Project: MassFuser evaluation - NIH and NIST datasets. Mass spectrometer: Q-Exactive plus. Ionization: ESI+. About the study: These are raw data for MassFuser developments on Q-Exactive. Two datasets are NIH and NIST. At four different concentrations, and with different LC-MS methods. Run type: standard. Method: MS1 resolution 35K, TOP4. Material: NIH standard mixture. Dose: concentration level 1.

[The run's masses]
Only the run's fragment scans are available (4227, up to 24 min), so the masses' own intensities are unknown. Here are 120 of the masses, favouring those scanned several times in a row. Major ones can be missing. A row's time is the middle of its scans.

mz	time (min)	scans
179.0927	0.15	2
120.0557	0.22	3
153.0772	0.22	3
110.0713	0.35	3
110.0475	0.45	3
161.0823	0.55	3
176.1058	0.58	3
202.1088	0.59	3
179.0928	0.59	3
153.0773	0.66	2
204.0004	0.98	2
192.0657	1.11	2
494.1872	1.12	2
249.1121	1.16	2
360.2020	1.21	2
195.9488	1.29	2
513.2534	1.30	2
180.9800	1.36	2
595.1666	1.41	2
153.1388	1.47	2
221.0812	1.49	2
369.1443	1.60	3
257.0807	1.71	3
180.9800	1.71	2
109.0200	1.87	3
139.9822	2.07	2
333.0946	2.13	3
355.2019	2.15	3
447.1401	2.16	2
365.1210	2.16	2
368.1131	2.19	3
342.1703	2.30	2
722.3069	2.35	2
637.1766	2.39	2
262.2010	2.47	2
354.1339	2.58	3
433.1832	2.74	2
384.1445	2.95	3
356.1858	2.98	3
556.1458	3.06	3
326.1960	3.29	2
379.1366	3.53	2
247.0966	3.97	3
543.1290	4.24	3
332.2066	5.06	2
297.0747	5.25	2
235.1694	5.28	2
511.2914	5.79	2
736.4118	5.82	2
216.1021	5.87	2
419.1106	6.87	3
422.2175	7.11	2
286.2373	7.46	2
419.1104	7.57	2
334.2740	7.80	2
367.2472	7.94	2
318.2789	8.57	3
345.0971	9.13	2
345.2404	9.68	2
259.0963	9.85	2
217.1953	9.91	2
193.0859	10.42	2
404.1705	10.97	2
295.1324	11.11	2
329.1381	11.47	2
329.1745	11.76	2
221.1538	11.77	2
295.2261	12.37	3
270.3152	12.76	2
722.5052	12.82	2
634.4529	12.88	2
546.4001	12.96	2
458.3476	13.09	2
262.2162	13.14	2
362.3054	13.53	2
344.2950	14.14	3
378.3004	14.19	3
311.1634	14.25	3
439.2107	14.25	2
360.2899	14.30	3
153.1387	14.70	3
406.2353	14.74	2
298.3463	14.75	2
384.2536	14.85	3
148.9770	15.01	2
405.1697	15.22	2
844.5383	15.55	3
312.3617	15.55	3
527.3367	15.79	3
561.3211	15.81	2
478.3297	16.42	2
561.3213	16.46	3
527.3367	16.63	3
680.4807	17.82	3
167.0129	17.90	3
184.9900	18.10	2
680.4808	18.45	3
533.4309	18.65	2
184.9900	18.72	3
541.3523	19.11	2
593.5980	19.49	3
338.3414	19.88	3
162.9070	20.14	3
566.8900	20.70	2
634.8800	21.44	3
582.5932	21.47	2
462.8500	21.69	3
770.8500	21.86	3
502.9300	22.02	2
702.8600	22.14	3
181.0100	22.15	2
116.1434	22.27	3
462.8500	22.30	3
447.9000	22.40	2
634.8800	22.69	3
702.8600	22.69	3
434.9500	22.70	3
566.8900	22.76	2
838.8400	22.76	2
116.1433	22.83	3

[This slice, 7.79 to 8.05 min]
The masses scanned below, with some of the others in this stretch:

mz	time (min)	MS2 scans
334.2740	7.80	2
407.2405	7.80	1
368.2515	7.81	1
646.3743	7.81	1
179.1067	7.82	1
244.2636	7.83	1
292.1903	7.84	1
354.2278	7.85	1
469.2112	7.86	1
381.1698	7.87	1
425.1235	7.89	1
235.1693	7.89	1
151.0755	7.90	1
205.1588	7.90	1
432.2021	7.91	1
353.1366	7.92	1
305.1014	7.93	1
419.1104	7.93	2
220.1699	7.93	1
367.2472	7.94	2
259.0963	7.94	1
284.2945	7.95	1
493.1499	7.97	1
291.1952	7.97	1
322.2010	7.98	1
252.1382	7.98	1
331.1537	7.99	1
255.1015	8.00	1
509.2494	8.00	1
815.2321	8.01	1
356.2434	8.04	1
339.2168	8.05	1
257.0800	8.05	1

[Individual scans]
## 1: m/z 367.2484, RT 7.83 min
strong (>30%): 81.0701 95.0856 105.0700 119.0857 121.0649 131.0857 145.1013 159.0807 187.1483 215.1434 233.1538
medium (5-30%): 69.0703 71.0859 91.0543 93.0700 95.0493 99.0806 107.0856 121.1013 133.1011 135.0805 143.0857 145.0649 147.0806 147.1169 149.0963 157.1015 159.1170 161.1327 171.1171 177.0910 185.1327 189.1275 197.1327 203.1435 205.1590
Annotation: Ion C21H35O5+, likely [M+H]+ of C21H34O5; structure open.
Candidates, with the chance of each: Nanangenine F, CCCCCC(=O)OC1C=C(C)C(O)(C=O)C2(C)C(O)CCC(C)(C)C12 as [M+H]+ 21%; CCCCCC(=O)OC1C=C(CO)C(O)(CO)C2(C)C(O)CCC(C)(C)C12 as [M+H-H2O]+ 15%; CCCCCC(=O)OCC1(CO)CC(=CC=C(C(C)C)C(C)C)C(=O)O1 as [M+H]+ 4%; CCCCCC(=O)OC1C=C(CO)C(O)(C=O)C2(C)CCCC(C)(C)C12 as [M+H]+ (in silico) 4%; something else 56%
Peak assignments: 69.0703 C5H9+; 71.0859 C5H11+; 81.0701 C6H9+; 91.0543 C7H7+; 93.0700 C7H9+; 95.0493 C6H7O+; 95.0856 C7H11+; 99.0806 C6H11O+; 105.0700 C8H9+; 107.0856 C8H11+; 119.0857 C9H11+; 121.0649 C8H9O+; 121.1013 C9H13+; 131.0857 C10H11+; 133.1011 C10H13+; 135.0805 C9H11O+; 143.0857 C11H11+; 145.0649 C10H9O+; 145.1013 C11H13+; 147.0806 C10H11O+; 147.1169 C11H15+; 149.0963 C10H13O+; 157.1015 C12H13+; 159.0807 C11H11O+; 159.1170 C12H15+; 161.1327 C12H17+; 171.1171 C13H15+; 177.0910 C11H13O2+; 185.1327 C14H17+; 187.1483 C14H19+; 189.1275 C13H17O+; 197.1327 C15H17+; 203.1435 C14H19O+; 205.1590 C14H21O+; 233.1538 C15H21O2+

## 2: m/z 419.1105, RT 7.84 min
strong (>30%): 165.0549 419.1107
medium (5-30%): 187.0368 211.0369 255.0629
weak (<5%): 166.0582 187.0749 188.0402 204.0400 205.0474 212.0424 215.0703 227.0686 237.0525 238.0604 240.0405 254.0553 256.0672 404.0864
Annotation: Ion C22H20NaO7+, likely [M+Na]+ of C22H20O7; structure open. Class: Azaphilones.
Peak assignments: 165.0549 C9H9O3+; 187.0368 C9H8NaO3+; 187.0749 C12H11O2+; 205.0474 C9H10NaO4+; 211.0369 C11H8NaO3+; 215.0703 C13H11O3+; 237.0525 C13H10NaO3+; 238.0604 C13H11NaO3+•; 255.0629 C13H12NaO4+; 419.1107 C22H20NaO7+ (precursor)

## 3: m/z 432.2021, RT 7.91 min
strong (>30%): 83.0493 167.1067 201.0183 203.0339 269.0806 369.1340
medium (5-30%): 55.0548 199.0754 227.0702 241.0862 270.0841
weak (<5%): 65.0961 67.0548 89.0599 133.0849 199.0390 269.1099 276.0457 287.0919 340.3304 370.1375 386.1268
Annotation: Ion C23H30NO7+, likely [M+NH4]+ of C23H26O7; structure open. Class: Coumarins and derivatives.
Candidates for C23H26O7 [M+NH4]+, with the chance of each: CC=C(C)C(=O)OC(COc1c2occc2cc2ccc(=O)oc12)C(C)(C)OCC (in silico) 17%; something else 83%
Peak assignments: 55.0548 C4H7+; 83.0493 C5H7O+; 167.1067 C10H15O2+; 199.0754 C13H11O2+; 203.0339 C11H7O4+; 227.0702 C14H11O3+; 241.0862 C15H13O3+; 269.0806 C16H13O4+; 287.0919 C16H15O5+; 369.1340 C21H21O6+

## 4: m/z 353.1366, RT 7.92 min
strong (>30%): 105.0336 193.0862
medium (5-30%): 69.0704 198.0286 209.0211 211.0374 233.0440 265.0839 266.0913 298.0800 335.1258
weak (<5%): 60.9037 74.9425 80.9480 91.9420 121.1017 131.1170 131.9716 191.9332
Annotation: Ion C19H22NaO5+, likely [M+Na]+ of C19H22O5; structure open. Class: Coumarins and derivatives. Another ion of the same compound would help confirm this.
Peak assignments: 69.0704 C5H9+; 105.0336 C7H5O+; 121.1017 C9H13+; 193.0862 C11H13O3+; 198.0286 C10H7NaO3+•; 209.0211 C11H6NaO3+; 211.0374 C11H8NaO3+; 233.0440 C12H9O5+; 265.0839 C15H14NaO3+; 266.0913 C15H15NaO3+•; 335.1258 C19H20NaO4+

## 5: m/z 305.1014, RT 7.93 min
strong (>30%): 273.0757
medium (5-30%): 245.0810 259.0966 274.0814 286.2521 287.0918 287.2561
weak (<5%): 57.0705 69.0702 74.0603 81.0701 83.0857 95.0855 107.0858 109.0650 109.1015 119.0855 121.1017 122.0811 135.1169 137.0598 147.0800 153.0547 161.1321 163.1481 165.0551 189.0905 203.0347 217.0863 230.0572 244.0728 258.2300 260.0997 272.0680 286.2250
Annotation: Ion C16H17O6+, likely [M+H]+ of C16H16O6; structure open.
Peak assignments: 245.0810 C14H13O4+; 259.0966 C15H15O4+; 273.0757 C15H13O5+; 287.0918 C16H15O5+

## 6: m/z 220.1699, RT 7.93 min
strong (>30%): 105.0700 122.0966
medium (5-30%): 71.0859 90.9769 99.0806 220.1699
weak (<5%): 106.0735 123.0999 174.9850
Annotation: Ion C14H22NO+, likely [M+H]+ of C14H21NO; structure open.
Candidates for C14H21NO [M+H]+, with the chance of each: 3-methyl-N-(2-phenylethyl)pentanamide, CCC(C)CC(=O)NCCc1ccccc1 13%; Phenylethylamide 219.2, CCCCCC(=O)NCCc1ccccc1 9%; something else 78%
Peak assignments: 71.0859 C5H11+; 99.0806 C6H11O+; 105.0700 C8H9+; 122.0966 C8H12N+; 220.1699 C14H22NO+ (precursor)

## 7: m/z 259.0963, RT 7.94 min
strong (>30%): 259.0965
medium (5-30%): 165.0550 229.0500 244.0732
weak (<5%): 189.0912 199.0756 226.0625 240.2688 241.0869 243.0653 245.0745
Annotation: Composition C15H15O4+; not identified further.
Peak assignments: 165.0550 C9H9O3+; 199.0756 C13H11O2+; 229.0500 C13H9O4+; 241.0869 C15H13O3+; 243.0653 C14H11O4+; 244.0732 C14H12O4+•; 259.0965 C15H15O4+ (precursor)

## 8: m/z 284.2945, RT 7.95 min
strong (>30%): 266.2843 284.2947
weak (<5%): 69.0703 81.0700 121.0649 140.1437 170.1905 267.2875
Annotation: Ion C18H38NO+, likely [M+H]+ of C18H37NO; structure open.
Candidates for C18H37NO [M+H]+, with the chance of each: N-octadecylidenehydroxylamine, CCCCCCCCCCCCCCCCCC=NO 31%; N-octadecan-2-ylidenehydroxylamine, CCCCCCCCCCCCCCCCC(C)=NO 13%; something else 56%
Peak assignments: 170.1905 C11H24N+; 266.2843 C18H36N+; 284.2947 C18H38NO+ (precursor)

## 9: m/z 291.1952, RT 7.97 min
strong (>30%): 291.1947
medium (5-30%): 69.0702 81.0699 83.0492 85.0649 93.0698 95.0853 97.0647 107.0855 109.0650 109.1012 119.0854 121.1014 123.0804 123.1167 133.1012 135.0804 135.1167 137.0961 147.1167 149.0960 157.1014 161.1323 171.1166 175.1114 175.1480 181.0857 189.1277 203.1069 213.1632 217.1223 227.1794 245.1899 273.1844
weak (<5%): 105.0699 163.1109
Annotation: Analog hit: Rupestonic acid | C=C(C(=O)O)C1CCC(C)C2CC(=O)C(C)=C2C1 | [M+H]+ | delta +42.0470 | +C3H6. (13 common, 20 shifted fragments) That gives C18H26O3 ([M+H]+). The scaffold is a hypothesis.
Peak assignments: 81.0699 C6H9+; 83.0492 C5H7O+; 85.0649 C5H9O+; 93.0698 C7H9+; 95.0853 C7H11+; 97.0647 C6H9O+; 105.0699 C8H9+; 107.0855 C8H11+; 109.0650 C7H9O+; 109.1012 C8H13+; 119.0854 C9H11+; 121.1014 C9H13+; 123.0804 C8H11O+; 123.1167 C9H15+; 133.1012 C10H13+; 135.0804 C9H11O+; 135.1167 C10H15+; 137.0961 C9H13O+; 147.1167 C11H15+; 157.1014 C12H13+; 161.1323 C12H17+; 163.1109 C11H15O+; 171.1166 C13H15+; 175.1480 C13H19+; 189.1277 C13H17O+; 213.1632 C16H21+; 227.1794 C17H23+; 245.1899 C17H25O+; 273.1844 C18H25O2+; 291.1947 C18H27O3+ (precursor)

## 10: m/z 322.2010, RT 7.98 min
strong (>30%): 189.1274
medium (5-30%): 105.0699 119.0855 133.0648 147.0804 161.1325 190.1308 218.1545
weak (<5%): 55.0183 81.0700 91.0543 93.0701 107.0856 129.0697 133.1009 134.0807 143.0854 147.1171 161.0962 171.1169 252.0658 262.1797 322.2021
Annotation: Composition C18H28NO4+; not identified further.
Peak assignments: 105.0699 C8H9+; 119.0855 C9H11+; 133.0648 C9H9O+; 147.0804 C10H11O+; 161.1325 C12H17+; 189.1274 C13H17O+; 218.1545 C14H20NO+; 322.2021 C18H28NO4+ (precursor)

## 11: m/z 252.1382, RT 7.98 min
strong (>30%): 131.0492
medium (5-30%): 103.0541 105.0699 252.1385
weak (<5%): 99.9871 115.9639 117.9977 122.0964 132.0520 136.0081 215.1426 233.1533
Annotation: Composition C17H18NO+; not identified further. Class: Cinnamic acids and derivatives.
Peak assignments: 103.0541 C8H7+; 105.0699 C8H9+; 131.0492 C9H7O+; 252.1385 C17H18NO+ (precursor)

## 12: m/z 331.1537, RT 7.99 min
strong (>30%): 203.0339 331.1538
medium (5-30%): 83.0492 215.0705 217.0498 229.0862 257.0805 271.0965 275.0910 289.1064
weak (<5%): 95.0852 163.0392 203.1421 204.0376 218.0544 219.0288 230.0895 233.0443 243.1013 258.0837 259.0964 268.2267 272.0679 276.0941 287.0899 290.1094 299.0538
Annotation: Elutes with scan 4, and together they fit one molecule, C19H22O5, as [M+Na]+ there and [M+H]+ here. That would make the ion C19H23O5+.
Peak assignments: 83.0492 C5H7O+; 95.0852 C7H11+; 203.0339 C11H7O4+; 215.0705 C13H11O3+; 217.0498 C12H9O4+; 219.0288 C11H7O5+; 229.0862 C14H13O3+; 233.0443 C12H9O5+; 243.1013 C15H15O3+; 257.0805 C15H13O4+; 271.0965 C16H15O4+; 275.0910 C15H15O5+; 289.1064 C16H17O5+; 331.1538 C19H23O5+ (precursor)

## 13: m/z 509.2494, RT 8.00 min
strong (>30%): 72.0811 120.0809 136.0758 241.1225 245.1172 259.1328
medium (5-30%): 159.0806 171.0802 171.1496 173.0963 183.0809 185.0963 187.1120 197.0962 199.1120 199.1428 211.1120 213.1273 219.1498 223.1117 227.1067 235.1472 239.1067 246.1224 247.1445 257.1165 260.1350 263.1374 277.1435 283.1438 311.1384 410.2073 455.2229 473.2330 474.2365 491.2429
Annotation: Small ions: 171.1496 C9H19N2O+, 136.0758 C8H10NO+, 120.0809 C8H10N+, 72.0811 C4H10N+. Commonly read as 136.0758 (tyrosine immonium), 120.0809 (phenylalanine immonium), though other structures fit. Formula candidates: C25H37N2O9+, score 0.44.

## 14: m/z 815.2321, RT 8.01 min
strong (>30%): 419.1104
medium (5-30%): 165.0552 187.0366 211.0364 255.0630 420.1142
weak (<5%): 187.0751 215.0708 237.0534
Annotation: Appears at about the same time as scan 2, and together they fit one molecule, C22H20O7, as [M+Na]+ there and [2M+Na]+ here. That would make the ion C44H40NaO14+.
Peak assignments: 165.0552 C9H9O3+; 187.0366 C9H8NaO3+; 211.0364 C11H8NaO3+; 255.0630 C13H12NaO4+; 419.1104 C22H20NaO7+

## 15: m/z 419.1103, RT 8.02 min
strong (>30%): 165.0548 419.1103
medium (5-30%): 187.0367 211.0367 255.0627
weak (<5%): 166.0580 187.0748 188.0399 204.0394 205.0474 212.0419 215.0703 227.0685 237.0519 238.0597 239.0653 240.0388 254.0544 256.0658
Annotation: Composition C22H20NaO7+; not identified further. Class: Azaphilones.
Peak assignments: 165.0548 C9H9O3+; 187.0367 C9H8NaO3+; 187.0748 C12H11O2+; 205.0474 C9H10NaO4+; 211.0367 C11H8NaO3+; 215.0703 C13H11O3+; 237.0519 C13H10NaO3+; 238.0597 C13H11NaO3+•; 255.0627 C13H12NaO4+; 419.1103 C22H20NaO7+ (precursor)

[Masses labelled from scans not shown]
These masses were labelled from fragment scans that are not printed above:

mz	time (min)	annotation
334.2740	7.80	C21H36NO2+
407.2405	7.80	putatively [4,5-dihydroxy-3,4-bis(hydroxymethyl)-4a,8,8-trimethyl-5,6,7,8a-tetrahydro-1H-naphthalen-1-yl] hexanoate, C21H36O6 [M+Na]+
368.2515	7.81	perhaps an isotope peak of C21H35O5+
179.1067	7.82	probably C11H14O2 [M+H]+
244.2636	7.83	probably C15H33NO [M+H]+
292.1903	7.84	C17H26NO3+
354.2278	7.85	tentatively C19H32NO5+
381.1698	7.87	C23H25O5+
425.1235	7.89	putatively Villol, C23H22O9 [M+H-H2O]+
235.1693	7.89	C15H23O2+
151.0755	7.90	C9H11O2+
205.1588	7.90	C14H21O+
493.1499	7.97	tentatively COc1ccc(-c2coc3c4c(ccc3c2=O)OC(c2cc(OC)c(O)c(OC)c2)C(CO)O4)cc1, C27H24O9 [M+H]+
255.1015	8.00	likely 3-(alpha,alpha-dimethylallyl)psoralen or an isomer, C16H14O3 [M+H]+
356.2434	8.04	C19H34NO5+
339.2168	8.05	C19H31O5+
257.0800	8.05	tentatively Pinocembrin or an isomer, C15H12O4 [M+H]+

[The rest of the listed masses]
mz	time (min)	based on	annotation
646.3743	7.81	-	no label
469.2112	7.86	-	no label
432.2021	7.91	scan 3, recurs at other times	probably C23H26O7 [M+NH4]+ (perhaps background, or a peak's tail)
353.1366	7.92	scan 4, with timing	probably [M+Na]+ of the molecule that gives 331.1537 (C19H22O5)
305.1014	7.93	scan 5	probably C16H16O6 [M+H]+
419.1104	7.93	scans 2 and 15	probably C22H20O7 [M+Na]+
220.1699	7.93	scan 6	probably C14H21NO [M+H]+
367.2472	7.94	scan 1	probably C21H34O5 [M+H]+
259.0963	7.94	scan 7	C15H15O4+
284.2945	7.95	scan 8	probably C18H37NO [M+H]+
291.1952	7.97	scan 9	probably C18H26O3 [M+H]+
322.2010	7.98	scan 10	C18H28NO4+
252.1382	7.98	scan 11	C17H18NO+
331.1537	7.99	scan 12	probably C19H22O5 [M+H]+
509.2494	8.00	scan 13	no label
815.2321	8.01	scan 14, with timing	probably [2M+Na]+ of the molecule that gives 419.1104 (C22H20O7)

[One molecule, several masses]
- At 7.93 min, 2 masses probably come from one molecule, C22H20O7: 419.1104 [M+Na]+ and 815.2321 [2M+Na]+.
- At 7.99 min, 2 masses probably come from one molecule, C19H22O5: 331.1537 [M+H]+ and 353.1366 [M+Na]+.